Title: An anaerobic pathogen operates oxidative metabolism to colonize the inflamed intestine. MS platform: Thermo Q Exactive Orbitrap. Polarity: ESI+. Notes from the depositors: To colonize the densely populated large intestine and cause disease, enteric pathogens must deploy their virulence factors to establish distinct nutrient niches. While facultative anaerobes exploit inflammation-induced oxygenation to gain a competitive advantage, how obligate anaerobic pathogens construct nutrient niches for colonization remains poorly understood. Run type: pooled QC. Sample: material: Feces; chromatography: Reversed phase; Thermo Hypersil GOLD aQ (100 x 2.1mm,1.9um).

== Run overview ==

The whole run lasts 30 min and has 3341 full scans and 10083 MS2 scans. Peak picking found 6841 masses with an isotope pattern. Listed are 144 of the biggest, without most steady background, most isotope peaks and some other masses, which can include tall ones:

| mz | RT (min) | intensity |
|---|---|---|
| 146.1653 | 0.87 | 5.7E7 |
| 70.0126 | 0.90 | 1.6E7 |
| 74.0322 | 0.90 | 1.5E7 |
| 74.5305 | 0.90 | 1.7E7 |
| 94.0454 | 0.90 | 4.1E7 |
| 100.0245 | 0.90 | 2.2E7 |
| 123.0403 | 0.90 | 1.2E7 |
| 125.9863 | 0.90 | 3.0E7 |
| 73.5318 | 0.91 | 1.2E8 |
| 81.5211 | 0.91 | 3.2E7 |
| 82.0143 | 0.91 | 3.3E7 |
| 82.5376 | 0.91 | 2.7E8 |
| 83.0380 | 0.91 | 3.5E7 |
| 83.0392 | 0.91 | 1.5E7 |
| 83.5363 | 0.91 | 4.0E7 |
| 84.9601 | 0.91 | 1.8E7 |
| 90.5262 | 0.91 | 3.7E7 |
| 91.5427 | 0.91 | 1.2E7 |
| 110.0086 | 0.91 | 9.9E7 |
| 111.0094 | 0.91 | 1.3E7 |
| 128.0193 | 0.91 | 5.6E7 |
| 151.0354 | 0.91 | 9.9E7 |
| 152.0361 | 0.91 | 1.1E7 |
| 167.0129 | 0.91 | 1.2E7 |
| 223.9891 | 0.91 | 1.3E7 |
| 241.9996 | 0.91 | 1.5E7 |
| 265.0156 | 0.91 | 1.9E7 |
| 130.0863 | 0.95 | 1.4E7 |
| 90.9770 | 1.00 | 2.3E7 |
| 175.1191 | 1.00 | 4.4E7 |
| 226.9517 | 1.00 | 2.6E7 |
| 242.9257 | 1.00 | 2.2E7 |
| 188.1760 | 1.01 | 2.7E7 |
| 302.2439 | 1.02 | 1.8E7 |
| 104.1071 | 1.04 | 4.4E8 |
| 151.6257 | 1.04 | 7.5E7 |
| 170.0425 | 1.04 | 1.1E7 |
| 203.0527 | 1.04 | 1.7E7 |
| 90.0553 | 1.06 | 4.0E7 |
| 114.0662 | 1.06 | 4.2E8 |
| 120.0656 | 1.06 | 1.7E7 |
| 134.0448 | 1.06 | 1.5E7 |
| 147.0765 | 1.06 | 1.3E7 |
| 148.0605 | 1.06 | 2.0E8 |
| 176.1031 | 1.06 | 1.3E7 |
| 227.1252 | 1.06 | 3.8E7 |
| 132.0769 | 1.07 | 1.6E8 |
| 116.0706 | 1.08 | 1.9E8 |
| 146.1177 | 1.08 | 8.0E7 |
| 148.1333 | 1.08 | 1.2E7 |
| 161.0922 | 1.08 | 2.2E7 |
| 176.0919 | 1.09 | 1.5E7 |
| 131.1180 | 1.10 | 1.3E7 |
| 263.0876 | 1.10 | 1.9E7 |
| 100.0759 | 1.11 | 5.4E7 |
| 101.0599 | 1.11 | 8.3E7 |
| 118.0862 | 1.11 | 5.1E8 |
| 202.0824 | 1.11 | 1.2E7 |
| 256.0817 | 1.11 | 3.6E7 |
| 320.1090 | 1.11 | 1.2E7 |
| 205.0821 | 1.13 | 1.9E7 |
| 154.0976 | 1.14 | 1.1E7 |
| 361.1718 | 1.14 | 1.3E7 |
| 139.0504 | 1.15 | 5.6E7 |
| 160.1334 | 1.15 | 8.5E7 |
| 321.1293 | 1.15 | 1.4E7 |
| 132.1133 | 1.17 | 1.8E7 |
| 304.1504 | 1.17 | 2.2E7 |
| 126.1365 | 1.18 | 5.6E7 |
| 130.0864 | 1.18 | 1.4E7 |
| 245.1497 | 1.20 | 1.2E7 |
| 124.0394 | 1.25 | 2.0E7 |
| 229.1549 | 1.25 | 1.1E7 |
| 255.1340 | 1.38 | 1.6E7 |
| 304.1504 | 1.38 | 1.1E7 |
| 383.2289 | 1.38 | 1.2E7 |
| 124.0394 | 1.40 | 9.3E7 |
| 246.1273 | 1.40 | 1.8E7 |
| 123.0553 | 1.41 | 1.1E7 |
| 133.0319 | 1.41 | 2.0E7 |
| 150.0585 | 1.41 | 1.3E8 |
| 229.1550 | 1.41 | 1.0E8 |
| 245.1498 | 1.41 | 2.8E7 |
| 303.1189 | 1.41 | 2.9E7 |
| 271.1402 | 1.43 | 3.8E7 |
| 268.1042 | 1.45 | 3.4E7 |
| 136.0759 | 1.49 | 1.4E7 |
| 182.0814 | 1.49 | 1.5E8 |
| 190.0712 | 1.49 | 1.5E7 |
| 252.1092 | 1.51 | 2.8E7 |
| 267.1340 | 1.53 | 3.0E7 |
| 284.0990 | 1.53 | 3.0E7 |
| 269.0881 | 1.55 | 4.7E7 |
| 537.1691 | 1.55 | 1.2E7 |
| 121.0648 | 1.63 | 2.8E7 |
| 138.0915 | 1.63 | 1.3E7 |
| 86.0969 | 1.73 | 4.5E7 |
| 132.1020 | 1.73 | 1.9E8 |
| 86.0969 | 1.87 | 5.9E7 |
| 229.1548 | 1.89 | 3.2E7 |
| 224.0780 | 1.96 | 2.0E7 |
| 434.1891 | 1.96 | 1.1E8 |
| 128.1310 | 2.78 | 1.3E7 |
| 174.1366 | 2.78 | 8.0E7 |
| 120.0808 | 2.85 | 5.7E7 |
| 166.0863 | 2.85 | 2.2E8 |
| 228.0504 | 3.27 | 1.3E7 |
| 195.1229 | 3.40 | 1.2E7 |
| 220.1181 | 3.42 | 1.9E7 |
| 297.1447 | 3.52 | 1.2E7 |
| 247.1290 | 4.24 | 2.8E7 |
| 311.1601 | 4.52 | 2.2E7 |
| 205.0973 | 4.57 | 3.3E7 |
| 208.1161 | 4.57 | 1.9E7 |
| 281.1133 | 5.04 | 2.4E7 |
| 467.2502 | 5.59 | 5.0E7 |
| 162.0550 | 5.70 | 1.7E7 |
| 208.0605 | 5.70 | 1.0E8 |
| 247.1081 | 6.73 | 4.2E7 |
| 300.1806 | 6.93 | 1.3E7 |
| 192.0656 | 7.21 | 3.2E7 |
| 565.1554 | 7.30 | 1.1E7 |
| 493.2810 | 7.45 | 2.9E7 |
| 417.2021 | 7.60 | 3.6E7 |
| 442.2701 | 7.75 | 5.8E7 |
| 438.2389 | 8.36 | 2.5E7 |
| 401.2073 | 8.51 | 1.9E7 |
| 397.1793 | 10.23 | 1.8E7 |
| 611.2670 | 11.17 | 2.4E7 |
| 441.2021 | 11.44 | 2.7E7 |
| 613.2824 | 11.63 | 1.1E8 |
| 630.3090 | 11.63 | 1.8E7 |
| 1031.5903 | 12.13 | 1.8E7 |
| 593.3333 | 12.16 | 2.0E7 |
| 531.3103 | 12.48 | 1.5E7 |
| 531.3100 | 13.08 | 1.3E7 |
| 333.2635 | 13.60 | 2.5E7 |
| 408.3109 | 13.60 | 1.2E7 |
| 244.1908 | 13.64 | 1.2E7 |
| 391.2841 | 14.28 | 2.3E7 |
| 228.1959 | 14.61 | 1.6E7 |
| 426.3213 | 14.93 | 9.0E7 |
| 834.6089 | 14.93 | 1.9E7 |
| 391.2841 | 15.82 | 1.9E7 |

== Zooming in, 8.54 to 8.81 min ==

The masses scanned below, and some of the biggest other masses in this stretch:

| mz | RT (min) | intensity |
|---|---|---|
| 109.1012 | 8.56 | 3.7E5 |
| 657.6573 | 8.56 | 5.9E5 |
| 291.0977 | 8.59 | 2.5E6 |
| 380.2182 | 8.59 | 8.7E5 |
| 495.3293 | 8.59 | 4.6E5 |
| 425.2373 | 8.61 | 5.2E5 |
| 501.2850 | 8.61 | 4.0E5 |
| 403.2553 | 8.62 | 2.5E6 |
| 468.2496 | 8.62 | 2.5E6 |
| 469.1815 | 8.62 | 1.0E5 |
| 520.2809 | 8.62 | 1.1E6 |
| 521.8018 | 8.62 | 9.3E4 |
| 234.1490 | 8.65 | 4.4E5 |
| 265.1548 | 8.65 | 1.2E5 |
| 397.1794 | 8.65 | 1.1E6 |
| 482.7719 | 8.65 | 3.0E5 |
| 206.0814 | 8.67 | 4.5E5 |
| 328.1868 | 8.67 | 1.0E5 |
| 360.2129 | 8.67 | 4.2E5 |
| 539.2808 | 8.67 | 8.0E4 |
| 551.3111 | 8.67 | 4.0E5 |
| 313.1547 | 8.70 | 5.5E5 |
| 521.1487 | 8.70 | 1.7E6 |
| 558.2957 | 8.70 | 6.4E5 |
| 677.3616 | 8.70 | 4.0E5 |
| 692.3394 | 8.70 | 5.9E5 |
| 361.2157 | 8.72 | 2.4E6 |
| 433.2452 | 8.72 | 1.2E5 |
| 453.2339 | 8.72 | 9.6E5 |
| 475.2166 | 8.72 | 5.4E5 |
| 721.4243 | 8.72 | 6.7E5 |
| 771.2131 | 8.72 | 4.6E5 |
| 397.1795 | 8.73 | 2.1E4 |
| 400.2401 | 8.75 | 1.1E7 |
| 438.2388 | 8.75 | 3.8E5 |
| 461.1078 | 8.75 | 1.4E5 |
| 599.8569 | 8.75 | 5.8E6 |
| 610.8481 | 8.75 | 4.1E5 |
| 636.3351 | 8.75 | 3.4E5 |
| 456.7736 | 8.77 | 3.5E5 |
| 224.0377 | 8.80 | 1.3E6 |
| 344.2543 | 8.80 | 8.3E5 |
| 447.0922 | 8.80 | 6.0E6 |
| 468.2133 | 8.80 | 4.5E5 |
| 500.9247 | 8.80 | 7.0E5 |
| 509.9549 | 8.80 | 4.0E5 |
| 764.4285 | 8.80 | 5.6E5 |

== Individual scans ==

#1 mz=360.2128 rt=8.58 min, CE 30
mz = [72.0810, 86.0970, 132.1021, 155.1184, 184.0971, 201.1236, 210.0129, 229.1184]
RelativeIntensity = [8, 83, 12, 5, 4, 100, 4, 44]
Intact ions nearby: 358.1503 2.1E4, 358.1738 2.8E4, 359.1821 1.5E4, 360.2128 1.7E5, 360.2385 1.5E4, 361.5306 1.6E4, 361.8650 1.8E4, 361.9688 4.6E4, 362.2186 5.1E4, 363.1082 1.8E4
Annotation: [M+H]+ of C16H29N3O6; a weak lead is Asp-Ile-Ile, CCC(C)C(NC(=O)C(NC(=O)C(N)CC(=O)O)C(C)CC)C(=O)O or something close to it.
Annotated peaks: 72.0810: C4H10N+; 86.0970: C5H12N+; 132.1021: C6H14NO2+; 155.1184: C8H15N2O+; 184.0971: C9H14NO3+; 201.1236: C9H17N2O3+; 229.1184: C10H17N2O4+

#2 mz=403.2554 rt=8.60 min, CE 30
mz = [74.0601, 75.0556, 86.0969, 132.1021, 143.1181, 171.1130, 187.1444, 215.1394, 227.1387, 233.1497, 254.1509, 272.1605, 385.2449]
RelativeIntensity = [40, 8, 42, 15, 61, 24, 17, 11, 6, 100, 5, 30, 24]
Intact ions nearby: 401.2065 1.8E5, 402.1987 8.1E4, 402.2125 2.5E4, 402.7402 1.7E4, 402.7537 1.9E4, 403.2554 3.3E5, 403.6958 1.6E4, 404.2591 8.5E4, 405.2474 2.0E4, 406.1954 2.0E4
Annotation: Ion C18H35N4O6+, likely [M+H]+ of C18H34N4O6; structure open.
Annotated peaks: 74.0601: C3H8NO+; 75.0556: C2H7N2O+; 86.0969: C5H12N+; 132.1021: C6H14NO2+; 143.1181: C7H15N2O+; 171.1130: C8H15N2O2+; 187.1444: C9H19N2O2+; 215.1394: C10H19N2O3+; 227.1387: C11H19N2O3+; 233.1497: C10H21N2O4+; 254.1509: C12H20N3O3+; 272.1605: C12H22N3O4+; 385.2449: C18H33N4O5+ (loss of H2O)

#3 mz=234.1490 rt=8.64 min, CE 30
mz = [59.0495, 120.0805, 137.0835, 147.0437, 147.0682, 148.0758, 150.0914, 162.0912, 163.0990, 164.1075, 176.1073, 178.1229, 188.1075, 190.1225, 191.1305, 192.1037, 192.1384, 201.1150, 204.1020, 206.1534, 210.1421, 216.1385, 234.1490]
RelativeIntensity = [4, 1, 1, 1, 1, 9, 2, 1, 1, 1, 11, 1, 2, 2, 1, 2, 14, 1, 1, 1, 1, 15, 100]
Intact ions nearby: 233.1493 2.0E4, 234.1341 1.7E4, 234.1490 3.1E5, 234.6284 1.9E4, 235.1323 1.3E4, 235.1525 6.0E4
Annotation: Ion formula C14H20NO2+; adduct and structure open.
Annotated peaks: 59.0495: C3H7O+; 120.0805: C8H10N+; 147.0437: C9H7O2+ (loss of C5H13N); 148.0758: C9H10NO+ (loss of C5H10O); 150.0914: C9H12NO+ (loss of C5H8O); 162.0912: C10H12NO+ (loss of C4H8O); 164.1075: C10H14NO+ (loss of C4H6O); 176.1073: C11H14NO+ (loss of C3H6O); 178.1229: C11H16NO+ (loss of C3H4O); 188.1075: C12H14NO+ (loss of C2H6O); 190.1225: C12H16NO+ (loss of C2H4O); 192.1384: C12H18NO+ (loss of C2H2O); 204.1020: C12H14NO2+ (loss of C2H6); 206.1534: C13H20NO+ (loss of CO); 216.1385: C14H18NO+ (loss of H2O); 234.1490: C14H20NO2+ precursor

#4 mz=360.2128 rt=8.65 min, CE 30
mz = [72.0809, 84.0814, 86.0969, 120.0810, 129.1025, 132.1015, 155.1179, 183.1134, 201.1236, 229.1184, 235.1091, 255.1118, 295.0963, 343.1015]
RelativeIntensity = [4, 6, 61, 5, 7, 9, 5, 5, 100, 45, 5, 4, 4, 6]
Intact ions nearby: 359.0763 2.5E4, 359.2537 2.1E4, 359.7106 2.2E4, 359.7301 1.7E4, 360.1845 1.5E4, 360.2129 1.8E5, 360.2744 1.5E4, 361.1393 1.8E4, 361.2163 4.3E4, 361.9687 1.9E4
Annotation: [M+H]+ of C16H29N3O6; a weak lead is Asp-Ile-Ile, CCC(C)C(NC(=O)C(NC(=O)C(N)CC(=O)O)C(C)CC)C(=O)O or something close to it.
Annotated peaks: 72.0809: C4H10N+; 84.0814: C5H10N+; 86.0969: C5H12N+; 120.0810: C8H10N+; 129.1025: C6H13N2O+; 132.1015: C6H14NO2+; 155.1179: C8H15N2O+; 183.1134: C9H15N2O2+; 201.1236: C9H17N2O3+; 229.1184: C10H17N2O4+

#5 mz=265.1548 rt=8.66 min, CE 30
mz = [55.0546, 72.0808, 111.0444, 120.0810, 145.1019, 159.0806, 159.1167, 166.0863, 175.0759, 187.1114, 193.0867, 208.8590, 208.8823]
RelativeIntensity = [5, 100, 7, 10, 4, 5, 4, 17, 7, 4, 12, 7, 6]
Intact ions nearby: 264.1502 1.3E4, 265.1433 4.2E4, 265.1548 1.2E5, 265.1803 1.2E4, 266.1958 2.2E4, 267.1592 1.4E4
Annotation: [M+H]+ of C14H20N2O3; probably Valylphenylalanine, CC(C)C(N)C(=O)NC(Cc1ccccc1)C(=O)O or a near isomer. Likely class: Carboxylic acids and derivatives.
Annotated peaks: 55.0546: C4H7+; 72.0808: C4H10N+; 111.0444: C6H7O2+; 120.0810: C8H10N+; 145.1019: C11H13+; 159.0806: C11H11O+; 159.1167: C12H15+; 166.0863: C9H12NO2+ (loss of C5H9NO); 175.0759: C11H11O2+ (loss of C3H10N2O); 187.1114: C13H15O+ (loss of CH6N2O2); 193.0867: C11H13O3+ (loss of C3H8N2)
Structure candidates for C14H20N2O3 [M+H]+, most likely first: 0.37 Valylphenylalanine, CC(C)C(N)C(=O)NC(Cc1ccccc1)C(=O)O; 0.63 not listed

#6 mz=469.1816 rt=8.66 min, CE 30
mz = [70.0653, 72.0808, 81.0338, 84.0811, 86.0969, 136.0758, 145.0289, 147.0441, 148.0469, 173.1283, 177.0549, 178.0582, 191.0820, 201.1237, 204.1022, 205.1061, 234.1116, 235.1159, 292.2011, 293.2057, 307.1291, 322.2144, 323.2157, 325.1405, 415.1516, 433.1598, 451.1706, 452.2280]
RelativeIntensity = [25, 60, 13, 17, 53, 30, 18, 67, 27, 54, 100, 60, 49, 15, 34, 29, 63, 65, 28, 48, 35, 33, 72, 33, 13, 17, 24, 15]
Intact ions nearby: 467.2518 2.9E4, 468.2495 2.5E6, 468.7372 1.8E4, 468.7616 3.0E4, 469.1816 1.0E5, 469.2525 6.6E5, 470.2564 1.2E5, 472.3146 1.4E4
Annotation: Tentative composition C21H29N2O10+. Another ion of the same compound would help confirm this. The spectrum may be mixed.
Annotated peaks: 70.0653: C4H8N+; 72.0808: C4H10N+; 81.0338: C5H5O+; 84.0811: C5H10N+; 86.0969: C5H12N+; 136.0758: C8H10NO+; 145.0289: C9H5O2+; 147.0441: C9H7O2+; 173.1283: C8H17N2O2+; 177.0549: C10H9O3+; 191.0820: C10H11N2O2+; 201.1237: C9H17N2O3+; 204.1022: C12H14NO2+; 307.1291: C15H19N2O5+; 325.1405: C15H21N2O6+; 415.1516: C21H23N2O7+ (loss of 3 H2O); 433.1598: C21H25N2O8+ (loss of 2 H2O); 451.1706: C21H27N2O9+ (loss of H2O)

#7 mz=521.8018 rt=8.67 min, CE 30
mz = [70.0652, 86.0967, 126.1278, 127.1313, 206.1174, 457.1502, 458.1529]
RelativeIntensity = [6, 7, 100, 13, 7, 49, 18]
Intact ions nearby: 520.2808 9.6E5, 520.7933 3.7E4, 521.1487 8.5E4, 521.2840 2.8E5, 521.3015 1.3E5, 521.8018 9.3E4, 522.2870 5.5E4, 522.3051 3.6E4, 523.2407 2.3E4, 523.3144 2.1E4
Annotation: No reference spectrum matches. No confident formula. Small ions: 126.1278 C8H16N+, 86.0967 C5H12N+, 70.0652 C4H8N+. The spectrum may be mixed.

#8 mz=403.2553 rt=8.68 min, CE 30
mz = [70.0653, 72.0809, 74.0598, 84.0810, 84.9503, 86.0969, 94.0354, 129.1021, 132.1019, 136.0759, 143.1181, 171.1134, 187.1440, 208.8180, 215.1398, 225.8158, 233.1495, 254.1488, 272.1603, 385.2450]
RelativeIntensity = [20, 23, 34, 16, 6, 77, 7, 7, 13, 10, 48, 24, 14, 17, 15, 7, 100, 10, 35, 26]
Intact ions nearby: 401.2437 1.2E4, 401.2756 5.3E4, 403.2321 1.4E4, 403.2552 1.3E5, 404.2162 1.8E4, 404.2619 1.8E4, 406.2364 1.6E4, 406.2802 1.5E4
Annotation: Ion C18H35N4O6+, likely [M+H]+ of C18H34N4O6; structure open.
Annotated peaks: 70.0653: C4H8N+; 72.0809: C4H10N+; 74.0598: C3H8NO+; 84.0810: C5H10N+; 86.0969: C5H12N+; 129.1021: C6H13N2O+; 132.1019: C6H14NO2+; 136.0759: C8H10NO+; 143.1181: C7H15N2O+; 171.1134: C8H15N2O2+; 187.1440: C9H19N2O2+; 215.1398: C10H19N2O3+; 233.1495: C10H21N2O4+; 272.1603: C12H22N3O4+; 385.2450: C18H33N4O5+ (loss of H2O)

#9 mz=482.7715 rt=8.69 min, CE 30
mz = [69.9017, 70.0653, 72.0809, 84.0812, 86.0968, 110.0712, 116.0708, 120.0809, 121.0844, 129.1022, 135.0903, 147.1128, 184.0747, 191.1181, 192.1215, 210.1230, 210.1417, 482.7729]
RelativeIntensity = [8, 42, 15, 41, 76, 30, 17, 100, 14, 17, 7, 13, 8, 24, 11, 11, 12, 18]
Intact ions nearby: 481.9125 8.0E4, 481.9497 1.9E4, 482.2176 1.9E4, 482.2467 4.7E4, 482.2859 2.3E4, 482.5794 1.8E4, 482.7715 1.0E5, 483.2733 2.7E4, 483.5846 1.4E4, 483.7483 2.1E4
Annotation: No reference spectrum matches. No confident formula. Small ions: 147.1128 C6H15N2O2+, 129.1022 C6H13N2O+, 120.0809 C8H10N+, 116.0708 C5H10NO2+, 110.0712 C5H8N3+, 86.0968 C5H12N+, 84.0812 C5H10N+, 72.0809 C4H10N+, 70.0653 C4H8N+. Possible markers: 120.0809 (phenylalanine immonium), 110.0712 (histidine immonium), 84.0812 (lysine or pipecolate immonium). The spectrum may be mixed.

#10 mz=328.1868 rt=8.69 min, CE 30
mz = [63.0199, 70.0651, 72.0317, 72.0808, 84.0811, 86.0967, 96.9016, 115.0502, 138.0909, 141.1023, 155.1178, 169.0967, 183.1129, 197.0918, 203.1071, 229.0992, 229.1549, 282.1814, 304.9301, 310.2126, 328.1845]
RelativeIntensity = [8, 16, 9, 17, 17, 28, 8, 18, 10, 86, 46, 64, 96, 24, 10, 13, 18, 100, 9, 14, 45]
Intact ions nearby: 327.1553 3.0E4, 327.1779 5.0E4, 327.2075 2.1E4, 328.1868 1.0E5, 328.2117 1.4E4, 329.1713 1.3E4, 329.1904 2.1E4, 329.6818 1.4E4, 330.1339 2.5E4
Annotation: Tentative composition C15H26N3O5+.
Annotated peaks: 70.0651: C4H8N+; 72.0808: C4H10N+; 84.0811: C5H10N+; 86.0967: C5H12N+; 115.0502: C4H7N2O2+; 138.0909: C8H12NO+; 141.1023: C7H13N2O+; 155.1178: C8H15N2O+; 169.0967: C8H13N2O2+; 183.1129: C9H15N2O2+; 197.0918: C9H13N2O3+; 203.1071: C13H15O2+; 229.1549: C11H21N2O3+ (loss of C4H5NO2); 282.1814: C14H24N3O3+ (loss of CH2O2); 328.1845: C15H26N3O5+ precursor

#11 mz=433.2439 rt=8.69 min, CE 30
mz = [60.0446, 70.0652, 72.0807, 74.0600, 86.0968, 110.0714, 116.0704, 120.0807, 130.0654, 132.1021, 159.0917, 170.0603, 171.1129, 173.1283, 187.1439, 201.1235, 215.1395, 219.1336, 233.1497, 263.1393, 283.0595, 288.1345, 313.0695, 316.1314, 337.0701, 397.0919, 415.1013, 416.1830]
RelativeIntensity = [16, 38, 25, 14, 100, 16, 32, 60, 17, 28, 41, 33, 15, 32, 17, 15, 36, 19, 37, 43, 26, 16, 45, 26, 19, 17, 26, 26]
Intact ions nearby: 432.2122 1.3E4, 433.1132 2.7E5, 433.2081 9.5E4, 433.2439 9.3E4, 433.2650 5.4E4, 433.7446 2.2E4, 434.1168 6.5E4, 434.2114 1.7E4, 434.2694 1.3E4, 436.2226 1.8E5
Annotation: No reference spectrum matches. No confident formula. Small ions: 173.1283 C8H17N2O2+, 171.1129 C8H15N2O2+, 159.0917 C10H11N2+, 132.1021 C6H14NO2+, 130.0654 C9H8N+, 120.0807 C8H10N+, 116.0704 C5H10NO2+, 110.0714 C5H8N3+, 86.0968 C5H12N+, 74.0600 C3H8NO+, 72.0807 C4H10N+, 70.0652 C4H8N+, 60.0446 C2H6NO+. Possible markers: 159.0917 (tryptophan immonium), 130.0654 (indole methylene), 120.0807 (phenylalanine immonium). The spectrum may be mixed.

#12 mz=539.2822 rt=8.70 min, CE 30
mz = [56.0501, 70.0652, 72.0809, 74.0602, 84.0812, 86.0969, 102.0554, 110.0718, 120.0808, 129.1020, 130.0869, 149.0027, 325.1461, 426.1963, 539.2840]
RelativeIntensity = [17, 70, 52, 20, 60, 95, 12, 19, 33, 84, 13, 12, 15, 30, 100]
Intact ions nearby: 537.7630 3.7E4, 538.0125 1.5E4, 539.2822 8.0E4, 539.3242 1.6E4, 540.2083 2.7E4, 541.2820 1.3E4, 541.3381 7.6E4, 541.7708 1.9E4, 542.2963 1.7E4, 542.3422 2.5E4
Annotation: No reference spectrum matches. No confident formula. Small ions: 130.0869 C6H12NO2+, 129.1020 C6H13N2O+, 120.0808 C8H10N+, 110.0718 C5H8N3+, 102.0554 C4H8NO2+, 86.0969 C5H12N+, 84.0812 C5H10N+, 74.0602 C3H8NO+, 72.0809 C4H10N+, 70.0652 C4H8N+. Possible markers: 120.0808 (phenylalanine immonium), 110.0718 (histidine immonium), 86.0969 (leucine or isoleucine immonium).

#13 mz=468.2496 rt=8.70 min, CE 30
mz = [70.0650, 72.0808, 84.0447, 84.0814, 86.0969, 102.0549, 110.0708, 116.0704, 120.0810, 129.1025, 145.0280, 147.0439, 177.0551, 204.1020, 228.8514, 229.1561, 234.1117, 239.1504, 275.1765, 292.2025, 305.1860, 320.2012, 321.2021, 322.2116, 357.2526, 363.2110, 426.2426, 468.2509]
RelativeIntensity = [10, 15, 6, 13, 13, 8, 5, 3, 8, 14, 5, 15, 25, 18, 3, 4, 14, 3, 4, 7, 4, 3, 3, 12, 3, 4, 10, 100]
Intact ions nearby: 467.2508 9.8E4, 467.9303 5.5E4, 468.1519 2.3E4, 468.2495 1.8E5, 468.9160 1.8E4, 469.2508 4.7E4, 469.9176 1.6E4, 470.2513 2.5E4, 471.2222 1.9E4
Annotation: [M+H]+ of C26H33N3O5; a weak lead is COc1cc(C=CC(=O)N(CCCCN)CCCNC(=O)C=Cc2ccc(O)cc2)ccc1O or something close to it. Likely class: Cinnamic acids and derivatives.
Annotated peaks: 70.0650: C4H8N+; 72.0808: C4H10N+; 84.0447: C4H6NO+; 84.0814: C5H10N+; 86.0969: C5H12N+; 102.0549: C4H8NO2+; 110.0708: C5H8N3+; 116.0704: C5H10NO2+; 120.0810: C8H10N+; 129.1025: C6H13N2O+; 145.0280: C9H5O2+; 147.0439: C9H7O2+; 177.0551: C10H9O3+; 204.1020: C12H14NO2+; 275.1765: C16H23N2O2+; 292.2025: C16H26N3O2+; 305.1860: C17H25N2O3+; 320.2012: C22H26NO+; 468.2509: C26H34N3O5+ precursor
Structure candidates for C26H33N3O5 [M+H]+, most likely first: 0.08 COc1cc(C=CC(=O)N(CCCCN)CCCNC(=O)C=Cc2ccc(O)cc2)ccc1O; 0.07 COc1cc(C=CC(=O)NCCCCNCCCNC(=O)C=Cc2ccc(O)cc2)ccc1O; 0.06 COc1cc(C=CC(=O)NCCCN(CCCCN)C(=O)C=Cc2ccc(O)cc2)ccc1O; 0.06 COc1cc(C=CC(=O)NCCCNCCCCNC(=O)C=Cc2ccc(O)cc2)ccc1O; 0.73 not listed

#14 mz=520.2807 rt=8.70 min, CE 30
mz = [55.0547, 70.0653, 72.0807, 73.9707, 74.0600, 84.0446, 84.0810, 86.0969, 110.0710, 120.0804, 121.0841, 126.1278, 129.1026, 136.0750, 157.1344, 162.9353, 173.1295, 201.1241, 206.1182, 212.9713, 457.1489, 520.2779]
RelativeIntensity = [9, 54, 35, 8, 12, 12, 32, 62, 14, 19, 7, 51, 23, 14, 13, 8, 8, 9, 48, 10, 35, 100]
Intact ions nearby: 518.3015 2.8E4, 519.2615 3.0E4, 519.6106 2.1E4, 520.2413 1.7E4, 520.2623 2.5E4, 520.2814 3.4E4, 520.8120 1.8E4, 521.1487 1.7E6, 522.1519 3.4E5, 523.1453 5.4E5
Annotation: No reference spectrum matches. Formula candidates: C30H38N3O5+ 0.34. Small ions: 129.1026 C6H13N2O+, 126.1278 C8H16N+, 120.0804 C8H10N+, 110.0710 C5H8N3+, 86.0969 C5H12N+, 84.0810 C5H10N+, 84.0446 C4H6NO+, 74.0600 C3H8NO+, 72.0807 C4H10N+, 70.0653 C4H8N+, 55.0547 C4H7+. Possible markers: 120.0804 (phenylalanine immonium), 110.0710 (histidine immonium), 86.0969 (leucine or isoleucine immonium). The spectrum may be mixed.

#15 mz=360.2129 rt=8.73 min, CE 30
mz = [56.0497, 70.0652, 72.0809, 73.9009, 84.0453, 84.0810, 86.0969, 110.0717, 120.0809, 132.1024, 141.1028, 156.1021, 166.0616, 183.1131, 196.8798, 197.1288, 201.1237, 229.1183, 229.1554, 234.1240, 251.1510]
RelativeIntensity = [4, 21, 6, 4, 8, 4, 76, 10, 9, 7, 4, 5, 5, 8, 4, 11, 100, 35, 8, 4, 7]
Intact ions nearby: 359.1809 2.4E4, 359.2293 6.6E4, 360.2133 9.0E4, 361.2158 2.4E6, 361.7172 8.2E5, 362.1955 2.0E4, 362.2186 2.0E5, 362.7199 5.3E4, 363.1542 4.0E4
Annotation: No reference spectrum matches. No confident formula. Small ions: 156.1021 C8H14NO2+, 132.1024 C6H14NO2+, 120.0809 C8H10N+, 110.0717 C5H8N3+, 86.0969 C5H12N+, 72.0809 C4H10N+, 70.0652 C4H8N+. Possible markers: 86.0969 (leucine or isoleucine immonium), 70.0652 (proline immonium).

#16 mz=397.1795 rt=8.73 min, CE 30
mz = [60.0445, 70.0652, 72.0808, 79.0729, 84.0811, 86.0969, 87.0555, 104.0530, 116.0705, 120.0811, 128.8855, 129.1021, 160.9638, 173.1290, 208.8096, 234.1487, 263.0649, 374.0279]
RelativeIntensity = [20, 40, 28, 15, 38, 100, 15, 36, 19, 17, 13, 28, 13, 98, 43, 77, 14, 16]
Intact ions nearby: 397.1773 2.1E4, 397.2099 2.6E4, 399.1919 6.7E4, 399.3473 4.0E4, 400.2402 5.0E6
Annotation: Tentative composition C19H29N2O5S+. Likely class: Carboxylic acids and derivatives. A better scan would help confirm this. The spectrum may be mixed.
Annotated peaks: 60.0445: C2H6NO+; 70.0652: C4H8N+; 72.0808: C4H10N+; 84.0811: C5H10N+; 86.0969: C5H12N+; 87.0555: C3H7N2O+; 104.0530: C4H10NS+; 116.0705: C5H10NO2+; 120.0811: C8H10N+; 129.1021: C6H13N2O+; 173.1290: C8H17N2O2+; 234.1487: C14H20NO2+

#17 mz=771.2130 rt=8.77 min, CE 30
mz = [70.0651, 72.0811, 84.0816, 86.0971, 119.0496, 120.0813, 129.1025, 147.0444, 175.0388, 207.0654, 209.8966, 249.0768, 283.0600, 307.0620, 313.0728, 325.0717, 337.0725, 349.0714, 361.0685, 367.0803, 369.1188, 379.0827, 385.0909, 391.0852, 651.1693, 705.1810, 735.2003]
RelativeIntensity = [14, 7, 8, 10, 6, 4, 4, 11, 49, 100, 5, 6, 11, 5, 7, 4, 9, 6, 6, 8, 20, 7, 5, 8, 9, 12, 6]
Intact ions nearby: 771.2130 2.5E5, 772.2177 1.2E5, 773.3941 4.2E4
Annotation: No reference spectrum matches. No confident formula. Small ions: 72.0811 C4H10N+, 70.0651 C4H8N+.

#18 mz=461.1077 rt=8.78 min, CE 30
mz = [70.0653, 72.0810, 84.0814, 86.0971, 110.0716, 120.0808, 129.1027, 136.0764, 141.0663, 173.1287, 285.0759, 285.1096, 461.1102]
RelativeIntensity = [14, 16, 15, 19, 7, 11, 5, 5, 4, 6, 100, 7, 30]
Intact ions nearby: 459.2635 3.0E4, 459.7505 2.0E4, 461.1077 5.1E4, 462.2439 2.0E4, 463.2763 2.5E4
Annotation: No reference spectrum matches. No confident formula. Neutral losses: C6H8O6 to 285.0759. Small ions: 173.1287 C8H17N2O2+, 120.0808 C8H10N+, 110.0716 C5H8N3+, 84.0814 C5H10N+, 72.0810 C4H10N+, 70.0653 C4H8N+. Possible markers: 84.0814 (lysine or pipecolate immonium).

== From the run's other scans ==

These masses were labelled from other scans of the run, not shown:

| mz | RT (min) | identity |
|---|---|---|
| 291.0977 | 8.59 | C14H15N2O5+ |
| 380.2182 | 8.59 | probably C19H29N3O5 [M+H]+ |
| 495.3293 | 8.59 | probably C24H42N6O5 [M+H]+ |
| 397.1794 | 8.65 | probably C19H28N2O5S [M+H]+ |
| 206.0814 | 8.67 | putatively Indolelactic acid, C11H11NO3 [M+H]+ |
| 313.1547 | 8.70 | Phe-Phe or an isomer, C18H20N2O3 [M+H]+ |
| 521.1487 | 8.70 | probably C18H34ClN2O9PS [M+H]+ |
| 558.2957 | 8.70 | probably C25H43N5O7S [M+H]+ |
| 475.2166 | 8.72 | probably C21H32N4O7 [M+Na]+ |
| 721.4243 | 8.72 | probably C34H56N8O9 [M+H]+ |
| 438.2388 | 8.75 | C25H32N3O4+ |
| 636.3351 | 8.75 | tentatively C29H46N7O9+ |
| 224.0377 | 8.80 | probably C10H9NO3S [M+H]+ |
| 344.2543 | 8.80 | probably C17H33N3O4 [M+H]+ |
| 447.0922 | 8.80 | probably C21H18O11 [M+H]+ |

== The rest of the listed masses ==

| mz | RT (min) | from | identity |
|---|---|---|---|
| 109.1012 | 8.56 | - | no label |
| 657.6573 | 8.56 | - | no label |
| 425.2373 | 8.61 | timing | probably [M+Na]+ of the molecule that gives 403.2553 (C18H34N4O6) |
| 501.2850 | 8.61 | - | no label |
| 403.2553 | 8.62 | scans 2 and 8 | probably C18H34N4O6 [M+H]+ |
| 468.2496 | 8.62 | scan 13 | tentatively COc1cc(C=CC(=O)N(CCCCN)CCCNC(=O)C=Cc2ccc(O)cc2)ccc1O or an isomer, C26H33N3O5 [M+H]+ |
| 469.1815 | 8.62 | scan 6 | tentatively C21H29N2O10+ (the spectrum may be mixed) |
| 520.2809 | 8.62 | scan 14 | no label |
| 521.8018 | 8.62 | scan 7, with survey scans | probably an isotope peak of 521.3011 |
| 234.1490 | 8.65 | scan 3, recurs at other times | C14H20NO2+ (perhaps background, or a peak's tail) |
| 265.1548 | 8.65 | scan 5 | likely Valylphenylalanine or an isomer, C14H20N2O3 [M+H]+ |
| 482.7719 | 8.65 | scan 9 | no label |
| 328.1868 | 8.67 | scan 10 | tentatively C15H26N3O5+ |
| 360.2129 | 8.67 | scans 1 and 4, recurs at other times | tentatively Asp-Ile-Ile or an isomer, C16H29N3O6 [M+H]+ (perhaps background, or a peak's tail) |
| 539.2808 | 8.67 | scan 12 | no label |
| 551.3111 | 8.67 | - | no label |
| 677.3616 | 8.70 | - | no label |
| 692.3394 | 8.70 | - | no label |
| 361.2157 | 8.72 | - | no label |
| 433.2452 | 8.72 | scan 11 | no label |
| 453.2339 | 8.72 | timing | probably [M+H]+ of the molecule that gives 475.2166 (C21H32N4O7) |
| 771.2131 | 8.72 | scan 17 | no label |
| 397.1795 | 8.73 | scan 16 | tentatively C19H29N2O5S+ (the spectrum may be mixed) |
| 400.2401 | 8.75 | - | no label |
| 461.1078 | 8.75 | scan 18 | no label |
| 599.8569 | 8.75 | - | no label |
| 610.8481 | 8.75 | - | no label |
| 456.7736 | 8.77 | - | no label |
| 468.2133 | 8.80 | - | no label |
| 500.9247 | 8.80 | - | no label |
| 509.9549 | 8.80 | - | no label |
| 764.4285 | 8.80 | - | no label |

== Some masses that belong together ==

- At 8.62 min, 2 masses probably come from one molecule, C18H34N4O6: 403.2553 [M+H]+ and 425.2373 [M+Na]+.
- At 8.72 min, 2 masses probably come from one molecule, C21H32N4O7: 475.2166 [M+Na]+ and 453.2339 [M+H]+.